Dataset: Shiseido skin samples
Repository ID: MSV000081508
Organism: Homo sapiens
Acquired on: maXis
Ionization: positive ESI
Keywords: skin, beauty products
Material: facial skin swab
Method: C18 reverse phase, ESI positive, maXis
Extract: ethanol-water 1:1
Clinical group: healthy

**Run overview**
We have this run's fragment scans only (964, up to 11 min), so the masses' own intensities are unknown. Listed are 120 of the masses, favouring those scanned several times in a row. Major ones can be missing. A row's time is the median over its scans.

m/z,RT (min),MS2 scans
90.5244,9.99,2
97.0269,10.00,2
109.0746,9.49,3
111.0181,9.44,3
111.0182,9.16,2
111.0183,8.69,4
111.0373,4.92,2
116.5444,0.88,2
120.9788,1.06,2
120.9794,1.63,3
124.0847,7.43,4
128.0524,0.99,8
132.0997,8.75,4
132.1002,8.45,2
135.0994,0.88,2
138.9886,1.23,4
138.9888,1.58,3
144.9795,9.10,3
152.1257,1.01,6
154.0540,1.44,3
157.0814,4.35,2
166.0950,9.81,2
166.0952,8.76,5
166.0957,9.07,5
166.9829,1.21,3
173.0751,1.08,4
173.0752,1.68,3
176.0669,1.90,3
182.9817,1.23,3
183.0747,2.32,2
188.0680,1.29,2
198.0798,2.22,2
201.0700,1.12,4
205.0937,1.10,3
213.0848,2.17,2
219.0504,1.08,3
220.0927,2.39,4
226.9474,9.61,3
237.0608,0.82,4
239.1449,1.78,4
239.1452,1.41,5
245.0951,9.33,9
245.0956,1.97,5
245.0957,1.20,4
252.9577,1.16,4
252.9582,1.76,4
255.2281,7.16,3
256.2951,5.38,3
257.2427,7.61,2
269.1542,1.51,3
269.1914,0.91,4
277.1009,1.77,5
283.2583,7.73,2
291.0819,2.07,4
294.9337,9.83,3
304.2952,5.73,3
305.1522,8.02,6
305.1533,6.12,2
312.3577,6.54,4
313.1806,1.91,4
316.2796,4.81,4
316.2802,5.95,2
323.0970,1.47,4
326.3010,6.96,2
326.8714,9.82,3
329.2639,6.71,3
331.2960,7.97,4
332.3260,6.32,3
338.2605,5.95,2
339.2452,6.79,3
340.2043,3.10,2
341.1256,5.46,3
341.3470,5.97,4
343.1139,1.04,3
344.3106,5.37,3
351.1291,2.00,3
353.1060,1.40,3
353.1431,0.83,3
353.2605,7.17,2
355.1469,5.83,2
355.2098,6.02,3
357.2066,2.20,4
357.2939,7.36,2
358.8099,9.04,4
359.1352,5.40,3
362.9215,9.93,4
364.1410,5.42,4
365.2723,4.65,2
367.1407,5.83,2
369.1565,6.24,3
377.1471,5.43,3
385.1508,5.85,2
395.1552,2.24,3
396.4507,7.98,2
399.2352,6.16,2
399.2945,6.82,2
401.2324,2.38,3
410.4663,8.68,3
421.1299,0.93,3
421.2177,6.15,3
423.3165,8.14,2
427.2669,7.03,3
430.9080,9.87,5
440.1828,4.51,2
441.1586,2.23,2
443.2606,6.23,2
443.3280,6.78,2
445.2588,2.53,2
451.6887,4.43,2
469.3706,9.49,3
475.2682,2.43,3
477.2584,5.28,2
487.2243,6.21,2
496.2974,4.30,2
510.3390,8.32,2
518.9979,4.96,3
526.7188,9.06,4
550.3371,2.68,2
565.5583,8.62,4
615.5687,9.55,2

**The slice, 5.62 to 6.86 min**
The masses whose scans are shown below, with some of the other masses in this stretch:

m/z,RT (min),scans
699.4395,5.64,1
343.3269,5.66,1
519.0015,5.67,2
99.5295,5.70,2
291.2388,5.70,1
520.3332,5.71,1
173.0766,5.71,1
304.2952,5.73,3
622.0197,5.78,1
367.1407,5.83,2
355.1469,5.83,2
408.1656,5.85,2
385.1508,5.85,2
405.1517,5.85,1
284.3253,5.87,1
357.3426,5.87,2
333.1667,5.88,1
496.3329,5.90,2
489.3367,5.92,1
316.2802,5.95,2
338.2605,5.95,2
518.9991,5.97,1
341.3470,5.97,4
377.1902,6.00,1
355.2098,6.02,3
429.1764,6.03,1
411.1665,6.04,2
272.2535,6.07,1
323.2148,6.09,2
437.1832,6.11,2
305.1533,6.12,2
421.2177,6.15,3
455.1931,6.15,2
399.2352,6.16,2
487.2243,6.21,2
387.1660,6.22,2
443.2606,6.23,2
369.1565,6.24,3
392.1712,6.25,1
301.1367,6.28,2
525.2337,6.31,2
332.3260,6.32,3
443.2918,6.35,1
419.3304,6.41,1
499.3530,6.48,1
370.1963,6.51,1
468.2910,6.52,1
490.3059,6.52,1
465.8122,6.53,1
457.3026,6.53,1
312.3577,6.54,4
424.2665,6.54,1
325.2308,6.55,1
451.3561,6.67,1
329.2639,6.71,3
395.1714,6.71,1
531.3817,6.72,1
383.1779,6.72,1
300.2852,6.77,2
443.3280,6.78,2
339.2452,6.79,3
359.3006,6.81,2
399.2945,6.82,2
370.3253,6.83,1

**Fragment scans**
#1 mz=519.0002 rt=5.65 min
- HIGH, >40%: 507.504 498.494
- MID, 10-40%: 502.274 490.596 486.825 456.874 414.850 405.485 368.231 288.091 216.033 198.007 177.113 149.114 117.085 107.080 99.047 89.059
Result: Small ions: 107.080 C3H11N2O2+, 89.059 C4H9O2+. Often a marker: 89.059 (polyethylene glycol unit); isomers are possible.

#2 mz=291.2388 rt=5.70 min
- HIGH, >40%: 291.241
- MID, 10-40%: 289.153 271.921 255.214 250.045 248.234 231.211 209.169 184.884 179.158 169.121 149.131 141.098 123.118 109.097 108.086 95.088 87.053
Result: Neutral losses: HNCO to 248.234. Small ions: 123.118 C9H15+.

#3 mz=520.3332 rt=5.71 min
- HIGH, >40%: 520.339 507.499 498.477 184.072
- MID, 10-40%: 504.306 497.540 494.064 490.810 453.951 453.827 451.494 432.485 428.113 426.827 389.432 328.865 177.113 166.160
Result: Small ions: 166.160 C11H20N+.

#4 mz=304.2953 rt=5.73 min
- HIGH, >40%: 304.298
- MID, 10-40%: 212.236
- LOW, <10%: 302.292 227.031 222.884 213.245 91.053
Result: Tentative formulas, best first: C16H38N3O2+ 0.12.

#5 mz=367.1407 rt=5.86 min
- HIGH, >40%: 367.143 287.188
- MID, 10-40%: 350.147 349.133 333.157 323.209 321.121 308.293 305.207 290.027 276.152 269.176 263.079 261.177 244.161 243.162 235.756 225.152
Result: Tentative formulas, best first: C15H29O6P2+ 0.08.

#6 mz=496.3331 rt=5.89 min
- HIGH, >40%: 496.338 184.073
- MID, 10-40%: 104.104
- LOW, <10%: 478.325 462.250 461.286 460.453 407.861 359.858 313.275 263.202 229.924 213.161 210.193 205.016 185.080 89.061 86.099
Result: Neutral losses: H2O to 478.325. Small ions: 89.061 C4H9O2+.

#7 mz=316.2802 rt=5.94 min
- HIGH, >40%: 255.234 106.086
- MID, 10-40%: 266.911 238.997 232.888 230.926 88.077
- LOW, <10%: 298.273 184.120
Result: Ion C18H38NO3+, likely [M+H]+ of C18H37NO3; structure open. (p = 0.71).
Fragment ions: 88.077: C4H10NO+; 106.086: C4H12NO2+; 255.234: C16H31O2+; 298.273: C18H36NO2+

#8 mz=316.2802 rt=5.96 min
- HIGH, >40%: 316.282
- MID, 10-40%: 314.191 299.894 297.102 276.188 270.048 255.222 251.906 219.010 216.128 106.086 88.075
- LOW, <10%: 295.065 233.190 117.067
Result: Small ions: 106.086 C4H12NO2+, 88.075 C4H10NO+.

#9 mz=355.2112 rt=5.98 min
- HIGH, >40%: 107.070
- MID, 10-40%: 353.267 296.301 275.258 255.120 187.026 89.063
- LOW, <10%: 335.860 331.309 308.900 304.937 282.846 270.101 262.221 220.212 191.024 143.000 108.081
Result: Ion formula probably C16H35O6S+. This scan alone may not settle the call. (p = 0.62).
Fragment ions: 107.070: C4H11O3+; 143.000: C2H7O5S+; 275.258: C16H35O3+
Possible structures for C16H34O6S [M+H]+ (probability): 2-(2-dodecoxyethoxy)ethyl hydrogen sulfate, CCCCCCCCCCCCOCCOCCOS(=O)(=O)O (40%); not listed (60%)

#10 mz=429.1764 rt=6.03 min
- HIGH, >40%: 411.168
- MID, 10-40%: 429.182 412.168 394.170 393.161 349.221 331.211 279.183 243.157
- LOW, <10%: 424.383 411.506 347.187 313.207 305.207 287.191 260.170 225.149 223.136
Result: Neutral losses: H2O to 411.168, SO3 to 349.221.

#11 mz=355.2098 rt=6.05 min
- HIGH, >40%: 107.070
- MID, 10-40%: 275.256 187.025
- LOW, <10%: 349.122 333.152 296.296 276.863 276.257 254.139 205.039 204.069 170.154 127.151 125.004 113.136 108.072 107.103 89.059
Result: Small ions: 107.070 C4H11O3+. Tentative formulas, best first: C19H31O6+ 0.13.

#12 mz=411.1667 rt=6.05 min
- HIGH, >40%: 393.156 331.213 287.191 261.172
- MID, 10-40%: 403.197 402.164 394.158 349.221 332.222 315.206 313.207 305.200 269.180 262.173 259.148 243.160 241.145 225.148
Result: Neutral losses: H2O to 393.156, SO3 to 331.213.

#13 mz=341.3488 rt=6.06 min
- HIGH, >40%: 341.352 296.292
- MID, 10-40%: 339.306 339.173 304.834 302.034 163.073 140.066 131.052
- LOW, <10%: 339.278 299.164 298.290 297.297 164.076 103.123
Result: The ion is C21H45N2O+. This scan alone may not settle the call.

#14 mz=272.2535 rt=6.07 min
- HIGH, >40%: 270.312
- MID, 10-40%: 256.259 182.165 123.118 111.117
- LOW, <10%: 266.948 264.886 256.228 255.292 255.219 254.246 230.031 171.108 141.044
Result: Not annotated.

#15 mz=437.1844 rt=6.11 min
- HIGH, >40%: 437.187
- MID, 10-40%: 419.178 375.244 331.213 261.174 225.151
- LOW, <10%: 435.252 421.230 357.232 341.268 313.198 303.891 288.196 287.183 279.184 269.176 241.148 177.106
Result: No confident match or formula.

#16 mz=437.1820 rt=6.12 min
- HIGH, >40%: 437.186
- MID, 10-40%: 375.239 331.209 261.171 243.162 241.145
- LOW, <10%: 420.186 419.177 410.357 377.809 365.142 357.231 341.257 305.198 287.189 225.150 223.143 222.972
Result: Not annotated.

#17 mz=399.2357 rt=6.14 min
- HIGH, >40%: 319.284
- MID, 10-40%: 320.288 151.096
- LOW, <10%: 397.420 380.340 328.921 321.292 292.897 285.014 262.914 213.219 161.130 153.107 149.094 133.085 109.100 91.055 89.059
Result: Tentatively 2-[2-(2-dodecoxyethoxy)ethoxy]ethyl hydrogen sulfate, CCCCCCCCCCCCOCCOCCOCCOS(=O)(=O)O or a related isomer (C18H38O7S, [M+H]+). (p = 0.54).
Fragment ions: 89.059: C4H9O2+; 133.085: C6H13O3+; 151.096: C6H15O4+; 319.284: C18H39O4+

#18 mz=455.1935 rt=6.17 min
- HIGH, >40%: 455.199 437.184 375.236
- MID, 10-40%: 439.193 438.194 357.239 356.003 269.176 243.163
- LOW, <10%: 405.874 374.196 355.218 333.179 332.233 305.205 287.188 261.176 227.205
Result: Neutral losses: H2O to 437.184, SO3 to 375.236.

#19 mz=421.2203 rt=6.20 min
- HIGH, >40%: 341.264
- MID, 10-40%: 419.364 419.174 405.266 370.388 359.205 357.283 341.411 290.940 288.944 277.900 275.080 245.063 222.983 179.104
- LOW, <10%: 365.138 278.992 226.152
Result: Elutes with scan 17, and together they fit one molecule, C18H38O7S, as [M+H]+ there and [M+Na]+ here. That would make the ion C18H38NaO7S+.

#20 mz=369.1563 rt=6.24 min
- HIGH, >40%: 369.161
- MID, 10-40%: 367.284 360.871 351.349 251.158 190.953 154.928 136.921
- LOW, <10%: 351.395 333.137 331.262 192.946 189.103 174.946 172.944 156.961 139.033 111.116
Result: Neutral losses: 2 H2O to 333.137. Small ions: 111.116 C8H15+.

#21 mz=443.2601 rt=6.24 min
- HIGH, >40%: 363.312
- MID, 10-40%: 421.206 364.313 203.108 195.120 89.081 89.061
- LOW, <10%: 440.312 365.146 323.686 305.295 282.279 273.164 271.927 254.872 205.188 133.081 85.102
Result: Small ions: 89.061 C4H9O2+, 85.102 C6H13+. Often a marker: 89.061 (polyethylene glycol unit); isomers are possible.

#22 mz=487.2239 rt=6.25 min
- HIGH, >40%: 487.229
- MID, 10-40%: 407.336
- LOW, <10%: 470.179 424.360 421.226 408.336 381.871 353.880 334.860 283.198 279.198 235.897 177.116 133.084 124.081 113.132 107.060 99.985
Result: Small ions: 113.132 C8H17+.

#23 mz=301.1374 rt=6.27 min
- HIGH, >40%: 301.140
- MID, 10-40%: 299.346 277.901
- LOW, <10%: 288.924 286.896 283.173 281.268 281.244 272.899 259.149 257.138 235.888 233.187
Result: Ion formula probably C16H22NaO4+. This ion alone may not settle the call.

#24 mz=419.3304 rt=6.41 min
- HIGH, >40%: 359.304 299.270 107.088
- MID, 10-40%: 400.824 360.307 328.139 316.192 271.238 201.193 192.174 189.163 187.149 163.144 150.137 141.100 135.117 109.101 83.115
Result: [M+Na]+ of C28H44O; best candidate, uncertain: Vitamin D2, C=C1CCC(O)CC1=CC=C1CCCC2(C)C1CCC2C(C)C=CC(C)C(C)C. Much of the strong signal is not assigned to this ion.

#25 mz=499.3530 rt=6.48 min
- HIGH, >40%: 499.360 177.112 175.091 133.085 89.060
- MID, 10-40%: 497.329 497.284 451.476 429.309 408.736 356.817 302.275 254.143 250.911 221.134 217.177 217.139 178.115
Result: Small ions: 89.060 C4H9O2+. Often a marker: 89.060 (polyethylene glycol unit); isomers are possible.

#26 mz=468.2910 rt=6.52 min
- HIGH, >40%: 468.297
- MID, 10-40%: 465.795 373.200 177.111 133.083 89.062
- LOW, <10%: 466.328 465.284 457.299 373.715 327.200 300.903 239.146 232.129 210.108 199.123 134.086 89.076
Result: Small ions: 89.062 C4H9O2+. Often a marker: 89.062 (polyethylene glycol unit); isomers are possible.

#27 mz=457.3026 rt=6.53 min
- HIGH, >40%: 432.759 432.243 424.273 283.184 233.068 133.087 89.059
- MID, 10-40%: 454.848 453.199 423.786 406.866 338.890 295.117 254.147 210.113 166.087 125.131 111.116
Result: Small ions: 125.131 C9H17+, 111.116 C8H15+, 89.059 C4H9O2+. Often a marker: 89.059 (polyethylene glycol unit); isomers are possible.

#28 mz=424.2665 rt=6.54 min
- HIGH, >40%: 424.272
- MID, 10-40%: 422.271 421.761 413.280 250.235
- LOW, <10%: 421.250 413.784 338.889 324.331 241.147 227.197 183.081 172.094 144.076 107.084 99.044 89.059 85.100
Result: Small ions: 89.059 C4H9O2+, 85.100 C6H13+. Often a marker: 89.059 (polyethylene glycol unit); isomers are possible.

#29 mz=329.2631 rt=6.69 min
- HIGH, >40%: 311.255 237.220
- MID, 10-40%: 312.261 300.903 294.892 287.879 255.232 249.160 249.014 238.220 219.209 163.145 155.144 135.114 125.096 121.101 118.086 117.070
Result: Neutral losses: H2O to 311.255. Small ions: 118.086 C5H12NO2+.

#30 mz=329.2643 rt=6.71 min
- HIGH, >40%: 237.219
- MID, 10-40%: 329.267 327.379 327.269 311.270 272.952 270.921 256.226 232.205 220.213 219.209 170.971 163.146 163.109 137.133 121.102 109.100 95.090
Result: Small ions: 121.102 C9H13+.

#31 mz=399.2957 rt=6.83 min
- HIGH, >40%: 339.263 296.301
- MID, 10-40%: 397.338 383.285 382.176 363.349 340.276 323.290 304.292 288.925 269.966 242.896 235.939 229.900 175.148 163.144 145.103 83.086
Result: Small ions: 83.086 C6H11+.

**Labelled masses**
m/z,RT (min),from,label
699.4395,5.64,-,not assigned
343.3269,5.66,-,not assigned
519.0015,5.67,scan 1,not assigned
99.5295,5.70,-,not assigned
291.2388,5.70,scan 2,not assigned
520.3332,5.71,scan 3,not assigned
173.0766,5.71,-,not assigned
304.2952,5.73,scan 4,not assigned
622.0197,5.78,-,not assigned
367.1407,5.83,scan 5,not assigned
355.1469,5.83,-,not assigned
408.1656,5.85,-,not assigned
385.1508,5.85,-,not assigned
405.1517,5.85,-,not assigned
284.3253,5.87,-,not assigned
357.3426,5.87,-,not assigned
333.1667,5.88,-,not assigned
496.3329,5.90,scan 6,not assigned
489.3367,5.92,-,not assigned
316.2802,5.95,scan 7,probably C18H37NO3 [M+H]+
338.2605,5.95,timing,probably [M+Na]+ of the molecule that gives 316.2802 (C18H37NO3)
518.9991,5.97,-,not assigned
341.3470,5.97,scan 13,probably C21H45N2O+
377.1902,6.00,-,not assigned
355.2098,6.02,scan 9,tentatively C16H35O6S+
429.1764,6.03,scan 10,not assigned
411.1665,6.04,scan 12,not assigned
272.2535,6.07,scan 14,not assigned
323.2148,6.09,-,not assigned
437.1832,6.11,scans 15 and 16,not assigned
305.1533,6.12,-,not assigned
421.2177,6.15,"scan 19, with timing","probably [M+Na]+ of the molecule that gives 399.2352 (C18H38O7S), usually a lab contaminant"
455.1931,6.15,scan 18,not assigned
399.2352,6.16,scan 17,"tentatively 2-[2-(2-dodecoxyethoxy)ethoxy]ethyl hydrogen sulfate or an isomer, C18H38O7S [M+H]+, usually a lab contaminant"
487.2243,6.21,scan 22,not assigned
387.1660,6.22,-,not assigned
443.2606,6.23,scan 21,not assigned
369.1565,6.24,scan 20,not assigned
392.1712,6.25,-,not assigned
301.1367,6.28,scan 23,tentatively C16H22NaO4+
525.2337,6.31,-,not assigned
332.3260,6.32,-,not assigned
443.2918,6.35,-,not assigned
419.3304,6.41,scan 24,"tentatively Vitamin D2, C28H44O [M+Na]+ (the spectrum may be mixed)"
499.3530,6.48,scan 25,not assigned
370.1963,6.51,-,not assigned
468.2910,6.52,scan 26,not assigned
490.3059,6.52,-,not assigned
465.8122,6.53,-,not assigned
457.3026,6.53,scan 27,not assigned
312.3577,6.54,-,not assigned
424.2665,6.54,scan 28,not assigned
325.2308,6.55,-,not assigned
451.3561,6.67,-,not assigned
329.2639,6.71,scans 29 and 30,not assigned
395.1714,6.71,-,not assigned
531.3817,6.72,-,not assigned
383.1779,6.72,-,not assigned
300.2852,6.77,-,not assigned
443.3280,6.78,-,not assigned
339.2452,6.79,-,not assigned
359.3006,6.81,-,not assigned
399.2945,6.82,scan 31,not assigned
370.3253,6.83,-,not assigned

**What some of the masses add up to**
- At 5.95 min, 2 masses probably come from one molecule, C18H37NO3: 316.2802 [M+H]+ and 338.2605 [M+Na]+.
- At 6.16 min, 2 masses probably come from one molecule, tentatively 2-[2-(2-dodecoxyethoxy)ethoxy]ethyl hydrogen sulfate or an isomer (C18H38O7S), usually a lab contaminant: 399.2352 [M+H]+ and 421.2177 [M+Na]+.